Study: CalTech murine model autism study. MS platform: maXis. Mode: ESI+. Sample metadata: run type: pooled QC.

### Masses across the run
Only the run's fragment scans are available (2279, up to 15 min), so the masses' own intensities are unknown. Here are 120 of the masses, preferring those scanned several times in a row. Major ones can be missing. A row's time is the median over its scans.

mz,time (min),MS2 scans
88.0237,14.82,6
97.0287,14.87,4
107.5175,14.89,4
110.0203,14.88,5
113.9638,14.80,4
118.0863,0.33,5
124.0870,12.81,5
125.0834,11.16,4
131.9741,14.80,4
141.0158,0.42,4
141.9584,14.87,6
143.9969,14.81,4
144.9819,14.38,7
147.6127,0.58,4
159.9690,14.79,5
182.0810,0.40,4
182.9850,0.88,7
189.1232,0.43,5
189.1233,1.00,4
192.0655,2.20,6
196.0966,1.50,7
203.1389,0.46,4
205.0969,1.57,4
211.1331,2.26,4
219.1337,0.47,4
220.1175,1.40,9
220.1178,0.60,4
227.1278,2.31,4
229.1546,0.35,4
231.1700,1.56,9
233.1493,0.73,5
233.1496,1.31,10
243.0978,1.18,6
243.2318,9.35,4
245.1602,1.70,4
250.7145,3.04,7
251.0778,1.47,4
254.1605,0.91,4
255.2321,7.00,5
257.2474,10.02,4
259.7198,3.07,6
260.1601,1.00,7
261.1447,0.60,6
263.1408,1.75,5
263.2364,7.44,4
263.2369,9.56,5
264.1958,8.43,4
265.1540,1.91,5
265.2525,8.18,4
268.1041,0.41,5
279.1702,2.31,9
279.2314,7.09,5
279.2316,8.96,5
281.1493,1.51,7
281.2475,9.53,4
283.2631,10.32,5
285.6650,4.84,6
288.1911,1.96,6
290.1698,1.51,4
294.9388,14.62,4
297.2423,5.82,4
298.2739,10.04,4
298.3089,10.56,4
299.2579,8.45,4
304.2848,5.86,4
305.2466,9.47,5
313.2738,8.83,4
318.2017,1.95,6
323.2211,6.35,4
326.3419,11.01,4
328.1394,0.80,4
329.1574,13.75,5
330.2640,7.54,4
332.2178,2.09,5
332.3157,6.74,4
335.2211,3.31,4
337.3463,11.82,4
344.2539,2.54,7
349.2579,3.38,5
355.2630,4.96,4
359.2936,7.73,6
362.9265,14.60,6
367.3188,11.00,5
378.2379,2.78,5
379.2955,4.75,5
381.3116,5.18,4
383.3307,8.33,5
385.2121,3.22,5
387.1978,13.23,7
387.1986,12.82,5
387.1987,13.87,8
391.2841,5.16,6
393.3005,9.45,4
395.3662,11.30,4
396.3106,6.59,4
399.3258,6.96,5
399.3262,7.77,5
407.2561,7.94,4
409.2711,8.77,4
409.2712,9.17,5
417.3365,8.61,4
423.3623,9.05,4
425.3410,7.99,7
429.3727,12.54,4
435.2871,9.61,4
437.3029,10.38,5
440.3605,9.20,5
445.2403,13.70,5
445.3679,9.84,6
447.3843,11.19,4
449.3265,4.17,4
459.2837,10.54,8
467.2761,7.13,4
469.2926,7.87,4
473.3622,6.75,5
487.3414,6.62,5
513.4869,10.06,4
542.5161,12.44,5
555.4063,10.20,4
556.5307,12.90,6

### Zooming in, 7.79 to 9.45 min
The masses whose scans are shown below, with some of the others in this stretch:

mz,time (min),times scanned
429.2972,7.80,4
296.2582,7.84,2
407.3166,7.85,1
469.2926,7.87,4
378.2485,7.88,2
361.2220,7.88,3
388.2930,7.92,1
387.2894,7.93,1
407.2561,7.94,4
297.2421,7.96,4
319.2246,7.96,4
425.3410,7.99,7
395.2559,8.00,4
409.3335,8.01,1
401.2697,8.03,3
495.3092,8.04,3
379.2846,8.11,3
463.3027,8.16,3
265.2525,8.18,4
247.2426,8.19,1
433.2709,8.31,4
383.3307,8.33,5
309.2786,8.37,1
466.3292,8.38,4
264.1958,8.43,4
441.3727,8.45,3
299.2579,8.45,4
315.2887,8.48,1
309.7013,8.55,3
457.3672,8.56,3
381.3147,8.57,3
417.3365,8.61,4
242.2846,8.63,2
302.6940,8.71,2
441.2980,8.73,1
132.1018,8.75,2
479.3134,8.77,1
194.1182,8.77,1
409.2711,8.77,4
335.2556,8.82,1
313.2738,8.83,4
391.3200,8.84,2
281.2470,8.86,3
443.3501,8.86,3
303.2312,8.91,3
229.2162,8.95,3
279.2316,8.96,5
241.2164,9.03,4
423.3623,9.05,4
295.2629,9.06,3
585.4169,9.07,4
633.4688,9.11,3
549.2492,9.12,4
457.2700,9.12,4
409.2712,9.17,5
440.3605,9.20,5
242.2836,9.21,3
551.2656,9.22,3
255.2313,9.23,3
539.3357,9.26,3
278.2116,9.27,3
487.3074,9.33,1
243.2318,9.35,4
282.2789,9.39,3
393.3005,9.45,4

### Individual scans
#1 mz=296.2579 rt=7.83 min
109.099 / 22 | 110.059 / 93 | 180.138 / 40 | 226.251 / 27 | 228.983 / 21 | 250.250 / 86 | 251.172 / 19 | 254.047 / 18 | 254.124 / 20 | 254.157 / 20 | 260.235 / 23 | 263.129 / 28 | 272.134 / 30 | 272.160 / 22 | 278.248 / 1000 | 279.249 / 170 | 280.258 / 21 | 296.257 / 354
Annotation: Ion C18H34NO2+, likely [M+H]+ of C18H33NO2; structure open. This scan alone may not settle the call.
Peak assignments:
  110.059 C6H8NO+
  278.248 C18H32NO+
  296.257 precursor

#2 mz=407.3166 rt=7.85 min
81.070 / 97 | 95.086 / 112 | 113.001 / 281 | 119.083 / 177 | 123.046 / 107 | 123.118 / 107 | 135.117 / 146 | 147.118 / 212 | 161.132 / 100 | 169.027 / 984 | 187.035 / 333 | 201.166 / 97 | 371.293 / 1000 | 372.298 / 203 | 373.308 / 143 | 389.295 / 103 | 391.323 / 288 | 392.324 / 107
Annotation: Tentative composition C25H43O4+. Some main peaks are unassigned, so the spectrum may be mixed.

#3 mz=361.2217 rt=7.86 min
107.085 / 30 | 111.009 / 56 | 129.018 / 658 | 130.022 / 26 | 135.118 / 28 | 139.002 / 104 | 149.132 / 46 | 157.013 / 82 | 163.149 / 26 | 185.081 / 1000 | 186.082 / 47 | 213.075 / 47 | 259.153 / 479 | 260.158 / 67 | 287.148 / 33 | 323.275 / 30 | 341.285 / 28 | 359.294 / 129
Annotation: Ion formula C18H33O7+; adduct and structure open. Class: Carboxylic acids and derivatives.
Peak assignments:
  129.018 C5H5O4+
  149.132 C11H17+
  157.013 C6H5O5+
  185.081 C9H13O4+
  259.153 C13H23O5+

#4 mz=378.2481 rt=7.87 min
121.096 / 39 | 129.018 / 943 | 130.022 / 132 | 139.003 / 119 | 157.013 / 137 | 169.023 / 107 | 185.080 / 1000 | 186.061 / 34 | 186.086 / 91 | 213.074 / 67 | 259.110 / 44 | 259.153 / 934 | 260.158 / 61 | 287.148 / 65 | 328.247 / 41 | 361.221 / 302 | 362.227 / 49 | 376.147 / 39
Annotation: Ion formula C18H36NO7+; adduct and structure open. This ion alone may not settle the call.
Peak assignments:
  129.018 C5H5O4+
  157.013 C6H5O5+
  185.080 C9H13O4+
  259.153 C13H23O5+
  361.221 C18H33O7+

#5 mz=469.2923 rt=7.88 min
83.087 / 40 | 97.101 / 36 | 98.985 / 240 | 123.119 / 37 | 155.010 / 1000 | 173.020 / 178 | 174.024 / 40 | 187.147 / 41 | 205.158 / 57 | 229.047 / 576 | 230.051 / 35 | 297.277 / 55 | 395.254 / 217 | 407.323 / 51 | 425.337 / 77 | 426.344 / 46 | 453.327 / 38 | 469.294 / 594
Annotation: Tentatively the lipid LPG O-16:1 (C22H45O8P, [M+H]+). This scan alone may not settle the call.
Peak assignments:
  155.010 C3H8O5P+
  205.158 C14H21O+
  229.047 C6H14O7P+
  395.254 C19H40O6P+
  469.294 precursor

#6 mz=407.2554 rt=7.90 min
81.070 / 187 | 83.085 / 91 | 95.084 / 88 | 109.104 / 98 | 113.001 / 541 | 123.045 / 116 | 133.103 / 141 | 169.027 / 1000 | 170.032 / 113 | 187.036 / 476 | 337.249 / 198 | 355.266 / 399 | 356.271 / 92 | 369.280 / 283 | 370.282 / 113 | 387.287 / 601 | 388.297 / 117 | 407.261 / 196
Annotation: Small ions: 123.045 C7H7O2+, 83.085 C6H11+, 81.070 C6H9+.

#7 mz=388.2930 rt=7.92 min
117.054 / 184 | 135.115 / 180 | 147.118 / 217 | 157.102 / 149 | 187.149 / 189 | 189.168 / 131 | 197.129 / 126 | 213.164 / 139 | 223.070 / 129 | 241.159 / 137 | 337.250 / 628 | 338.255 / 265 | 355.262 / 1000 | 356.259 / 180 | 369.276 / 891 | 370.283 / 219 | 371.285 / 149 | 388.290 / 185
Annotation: Tentative composition C25H39O3+. The selected precursor is its M+1 isotope peak.

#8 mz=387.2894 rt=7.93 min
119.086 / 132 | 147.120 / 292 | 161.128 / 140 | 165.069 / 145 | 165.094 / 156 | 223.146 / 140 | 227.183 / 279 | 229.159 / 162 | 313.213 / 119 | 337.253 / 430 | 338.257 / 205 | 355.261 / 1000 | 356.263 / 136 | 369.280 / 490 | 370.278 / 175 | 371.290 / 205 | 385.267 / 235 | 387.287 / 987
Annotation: Mass differences fit H2O to 369.280. Small ions: 119.086 C9H11+.

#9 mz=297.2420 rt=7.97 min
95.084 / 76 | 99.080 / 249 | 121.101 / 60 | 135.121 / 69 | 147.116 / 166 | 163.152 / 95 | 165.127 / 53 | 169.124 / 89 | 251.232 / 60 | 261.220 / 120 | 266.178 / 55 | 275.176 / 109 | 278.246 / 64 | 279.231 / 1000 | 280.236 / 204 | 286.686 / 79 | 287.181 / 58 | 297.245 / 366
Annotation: Ion formula C18H33O3+; adduct and structure open. This scan alone may not settle the call.
Peak assignments:
  99.080 C6H11O+
  121.101 C9H13+
  147.116 C11H15+
  165.127 C11H17O+
  279.231 C18H31O2+
  297.245 precursor

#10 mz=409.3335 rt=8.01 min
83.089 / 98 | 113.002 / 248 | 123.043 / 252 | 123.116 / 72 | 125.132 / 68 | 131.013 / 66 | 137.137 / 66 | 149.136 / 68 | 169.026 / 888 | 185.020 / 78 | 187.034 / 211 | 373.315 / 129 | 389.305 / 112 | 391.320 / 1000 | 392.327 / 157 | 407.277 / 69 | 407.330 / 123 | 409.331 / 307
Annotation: Small ions: 125.132 C9H17+.

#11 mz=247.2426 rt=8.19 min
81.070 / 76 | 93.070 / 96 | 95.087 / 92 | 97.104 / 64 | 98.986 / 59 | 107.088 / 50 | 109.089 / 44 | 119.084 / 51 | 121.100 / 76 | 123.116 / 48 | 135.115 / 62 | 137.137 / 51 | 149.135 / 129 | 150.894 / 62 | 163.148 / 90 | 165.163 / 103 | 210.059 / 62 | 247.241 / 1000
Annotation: Tentative composition C18H31+.

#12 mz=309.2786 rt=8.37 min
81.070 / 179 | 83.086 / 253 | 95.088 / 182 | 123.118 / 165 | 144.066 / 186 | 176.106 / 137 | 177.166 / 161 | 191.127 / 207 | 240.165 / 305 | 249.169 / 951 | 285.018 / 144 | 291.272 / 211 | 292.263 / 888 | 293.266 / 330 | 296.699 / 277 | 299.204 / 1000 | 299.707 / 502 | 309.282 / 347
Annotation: Small ions: 83.086 C6H11+, 81.070 C6H9+.

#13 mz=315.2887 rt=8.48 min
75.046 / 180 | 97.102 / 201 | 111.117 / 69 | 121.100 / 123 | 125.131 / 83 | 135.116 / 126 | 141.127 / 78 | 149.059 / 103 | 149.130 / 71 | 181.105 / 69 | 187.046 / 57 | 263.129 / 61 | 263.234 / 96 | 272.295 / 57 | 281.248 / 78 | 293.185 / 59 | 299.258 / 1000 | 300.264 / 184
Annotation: Tentative composition C19H39O3+.
Chance of each structure for C19H38O3 [M+H]+:
  methyl 13-hydroxyoctadecanoate, CCCCCC(O)CCCCCCCCCCCC(=O)OC 0.06
  13-hydroxynonadecanoic acid, CCCCCCC(O)CCCCCCCCCCCC(=O)O 0.04
  12-hydroxynonadecanoic acid, CCCCCCCC(O)CCCCCCCCCCC(=O)O 0.04
  methyl 3-hydroxyoctadecanoate, CCCCCCCCCCCCCCCC(O)CC(=O)OC 0.03
  something else 0.83
Peak assignments:
  97.102 C7H13+
  111.117 C8H15+
  141.127 C9H17O+
  281.248 C18H33O2+
  299.258 C18H35O3+

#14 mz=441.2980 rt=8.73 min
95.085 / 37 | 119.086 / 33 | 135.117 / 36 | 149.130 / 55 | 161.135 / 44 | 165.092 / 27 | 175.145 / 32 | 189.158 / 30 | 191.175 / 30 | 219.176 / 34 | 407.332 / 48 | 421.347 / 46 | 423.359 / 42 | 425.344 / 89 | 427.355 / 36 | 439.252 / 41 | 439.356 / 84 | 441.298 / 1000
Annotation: Tentative composition C26H42NaO4+. This ion alone may not settle the call.

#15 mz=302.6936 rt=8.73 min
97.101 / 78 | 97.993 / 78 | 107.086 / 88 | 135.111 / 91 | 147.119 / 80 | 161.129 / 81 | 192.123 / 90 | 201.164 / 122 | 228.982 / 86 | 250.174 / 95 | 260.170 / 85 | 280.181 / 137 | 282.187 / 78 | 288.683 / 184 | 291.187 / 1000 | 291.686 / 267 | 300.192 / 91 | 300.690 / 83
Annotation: Small ions: 97.101 C7H13+.

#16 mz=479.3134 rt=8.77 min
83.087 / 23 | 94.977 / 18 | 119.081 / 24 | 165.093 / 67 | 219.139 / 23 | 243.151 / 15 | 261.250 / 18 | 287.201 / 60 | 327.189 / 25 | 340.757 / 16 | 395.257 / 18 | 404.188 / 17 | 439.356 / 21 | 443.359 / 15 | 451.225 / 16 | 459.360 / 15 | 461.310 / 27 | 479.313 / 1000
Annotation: Small ions: 119.081 C4H11N2O2+.

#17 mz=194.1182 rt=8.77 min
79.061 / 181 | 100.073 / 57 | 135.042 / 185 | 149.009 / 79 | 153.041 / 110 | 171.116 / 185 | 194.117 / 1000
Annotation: Tentative composition C11H16NO2+. This scan alone may not settle the call.

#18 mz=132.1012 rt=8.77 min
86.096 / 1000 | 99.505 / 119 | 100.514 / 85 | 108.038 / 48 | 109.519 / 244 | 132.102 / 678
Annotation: Ion C6H14NO2+, likely [M+H]+ of C6H13NO2; structure open. This scan alone may not settle the call.
Chance of each structure for C6H13NO2 [M+H]+:
  Isoleucine, CCC(C)C(N)C(=O)O 0.22
  Leucine, CC(C)CC(N)C(=O)O 0.05
  something else 0.73
Peak assignments:
  86.096 C5H12N+
  132.102 precursor

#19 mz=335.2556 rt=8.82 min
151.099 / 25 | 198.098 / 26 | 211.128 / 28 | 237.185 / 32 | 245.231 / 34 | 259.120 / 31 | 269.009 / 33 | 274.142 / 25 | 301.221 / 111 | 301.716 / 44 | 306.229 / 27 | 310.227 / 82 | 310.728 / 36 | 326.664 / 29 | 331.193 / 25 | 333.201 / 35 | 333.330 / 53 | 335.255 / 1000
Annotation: Ion formula C19H36NaO3+; adduct and structure open. This ion alone may not settle the call.

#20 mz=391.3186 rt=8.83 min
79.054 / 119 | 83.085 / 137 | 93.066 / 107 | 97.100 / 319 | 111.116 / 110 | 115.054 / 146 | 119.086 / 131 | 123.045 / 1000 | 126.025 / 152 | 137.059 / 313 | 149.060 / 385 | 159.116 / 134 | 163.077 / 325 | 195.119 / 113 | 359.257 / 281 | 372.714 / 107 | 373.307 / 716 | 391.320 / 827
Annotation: Tentative composition C25H43O3+. This scan alone may not settle the call.
Chance of each structure for C25H42O3 [M+H]+:
  4-(18-hydroxyoctadecyl)benzoic acid, O=C(O)c1ccc(CCCCCCCCCCCCCCCCCCO)cc1 0.06
  2-(19-hydroxynonadec-1-enyl)benzene-1,3-diol, OCCCCCCCCCCCCCCCCCC=Cc1c(O)cccc1O 0.04
  2-[(Z,2S)-2-hydroxynonadec-14-enyl]benzene-1,4-diol, CCCCC=CCCCCCCCCCCCC(O)Cc1cc(O)ccc1O 0.03
  something else 0.87
Peak assignments:
  79.054 C6H7+
  83.085 C6H11+
  111.116 C8H15+
  115.054 C9H7+
  119.086 C9H11+
  123.045 C7H7O2+
  137.059 C8H9O2+
  149.060 C9H9O2+
  159.116 C12H15+
  391.320 precursor

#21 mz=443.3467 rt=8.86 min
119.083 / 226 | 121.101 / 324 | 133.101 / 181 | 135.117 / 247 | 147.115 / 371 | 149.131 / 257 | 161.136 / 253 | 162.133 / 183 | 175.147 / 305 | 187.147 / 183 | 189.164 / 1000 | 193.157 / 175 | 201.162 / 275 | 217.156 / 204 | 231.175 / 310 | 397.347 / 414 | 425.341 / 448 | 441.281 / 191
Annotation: Small ions: 135.117 C10H15+, 133.101 C10H13+, 121.101 C9H13+.

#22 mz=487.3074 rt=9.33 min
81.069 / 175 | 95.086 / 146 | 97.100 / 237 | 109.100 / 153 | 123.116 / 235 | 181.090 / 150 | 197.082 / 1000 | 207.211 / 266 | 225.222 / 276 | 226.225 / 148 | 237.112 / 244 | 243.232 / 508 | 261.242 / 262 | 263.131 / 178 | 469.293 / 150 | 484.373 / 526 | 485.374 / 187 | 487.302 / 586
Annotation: Small ions: 123.116 C9H15+, 95.086 C7H11+.

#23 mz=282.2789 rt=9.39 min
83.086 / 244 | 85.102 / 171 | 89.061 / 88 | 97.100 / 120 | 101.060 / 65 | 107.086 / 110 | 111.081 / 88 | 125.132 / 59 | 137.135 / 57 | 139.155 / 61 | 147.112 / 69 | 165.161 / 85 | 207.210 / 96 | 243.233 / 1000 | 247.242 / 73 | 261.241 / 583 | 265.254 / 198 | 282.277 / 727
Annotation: Mass differences fit NH3 to 265.254. Small ions: 111.081 C7H11O+, 85.102 C6H13+, 83.086 C6H11+.

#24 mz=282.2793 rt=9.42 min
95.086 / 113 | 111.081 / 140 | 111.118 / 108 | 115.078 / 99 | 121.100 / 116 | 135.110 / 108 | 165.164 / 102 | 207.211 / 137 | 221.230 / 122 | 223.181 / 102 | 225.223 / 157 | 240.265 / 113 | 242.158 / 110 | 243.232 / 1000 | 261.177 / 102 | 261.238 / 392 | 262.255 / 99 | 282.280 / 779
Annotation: Tentative composition C18H36NO+. Some main peaks are unassigned, so the spectrum may be mixed.

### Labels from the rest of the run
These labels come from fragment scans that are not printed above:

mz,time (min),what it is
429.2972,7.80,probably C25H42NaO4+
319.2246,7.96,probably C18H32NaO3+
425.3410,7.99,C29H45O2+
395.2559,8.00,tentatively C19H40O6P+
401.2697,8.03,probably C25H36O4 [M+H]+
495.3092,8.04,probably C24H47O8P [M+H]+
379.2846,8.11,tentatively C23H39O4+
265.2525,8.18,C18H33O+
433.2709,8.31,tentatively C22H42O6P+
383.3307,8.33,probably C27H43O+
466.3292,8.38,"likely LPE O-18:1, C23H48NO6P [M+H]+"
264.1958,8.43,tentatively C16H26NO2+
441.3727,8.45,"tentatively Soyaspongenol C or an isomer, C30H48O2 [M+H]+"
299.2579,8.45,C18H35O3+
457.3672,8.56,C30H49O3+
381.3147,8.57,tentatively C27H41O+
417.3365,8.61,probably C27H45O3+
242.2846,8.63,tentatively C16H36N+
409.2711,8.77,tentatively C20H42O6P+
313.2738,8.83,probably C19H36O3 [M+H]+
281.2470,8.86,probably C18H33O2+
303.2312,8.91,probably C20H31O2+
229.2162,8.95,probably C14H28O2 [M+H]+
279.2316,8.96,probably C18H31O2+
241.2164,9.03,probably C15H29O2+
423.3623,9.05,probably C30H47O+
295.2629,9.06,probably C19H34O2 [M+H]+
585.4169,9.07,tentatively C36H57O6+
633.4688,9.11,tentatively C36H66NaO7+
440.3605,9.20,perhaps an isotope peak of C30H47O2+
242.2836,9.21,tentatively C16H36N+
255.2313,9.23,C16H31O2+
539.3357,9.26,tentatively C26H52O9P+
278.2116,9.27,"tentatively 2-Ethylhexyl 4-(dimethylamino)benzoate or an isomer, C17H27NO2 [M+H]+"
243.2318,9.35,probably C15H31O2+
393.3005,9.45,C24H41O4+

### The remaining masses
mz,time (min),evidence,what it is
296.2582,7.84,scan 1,probably C18H33NO2 [M+H]+
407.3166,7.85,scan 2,tentatively C25H43O4+ (the spectrum may be mixed)
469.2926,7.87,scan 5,"tentatively LPG O-16:1, C22H45O8P [M+H]+"
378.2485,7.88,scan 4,probably C18H36NO7+
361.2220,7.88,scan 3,C18H33O7+
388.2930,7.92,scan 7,perhaps an isotope peak of C25H39O3+
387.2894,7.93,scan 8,unassigned
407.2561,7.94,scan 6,unassigned
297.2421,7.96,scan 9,probably C18H33O3+
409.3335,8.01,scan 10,unassigned
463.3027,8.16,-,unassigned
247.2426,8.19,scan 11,tentatively C18H31+
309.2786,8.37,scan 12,unassigned
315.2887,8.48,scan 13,tentatively C19H39O3+
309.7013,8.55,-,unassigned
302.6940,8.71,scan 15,unassigned
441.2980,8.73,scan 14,tentatively C26H42NaO4+
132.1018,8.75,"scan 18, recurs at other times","probably C6H13NO2 [M+H]+ (perhaps background, or a peak's tail)"
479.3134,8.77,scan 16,unassigned
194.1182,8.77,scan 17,tentatively C11H16NO2+
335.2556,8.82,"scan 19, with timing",probably [M+Na]+ of the molecule that gives 313.2738 (C19H36O3)
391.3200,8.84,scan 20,tentatively C25H43O3+
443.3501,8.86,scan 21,unassigned
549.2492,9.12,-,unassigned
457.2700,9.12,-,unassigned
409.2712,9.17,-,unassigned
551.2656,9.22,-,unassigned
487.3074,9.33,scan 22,unassigned
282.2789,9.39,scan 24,tentatively C18H36NO+ (the spectrum may be mixed)

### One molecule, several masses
- At 8.83 min, 2 masses probably come from one molecule, C19H36O3: 313.2738 [M+H]+ and 335.2556 [M+Na]+.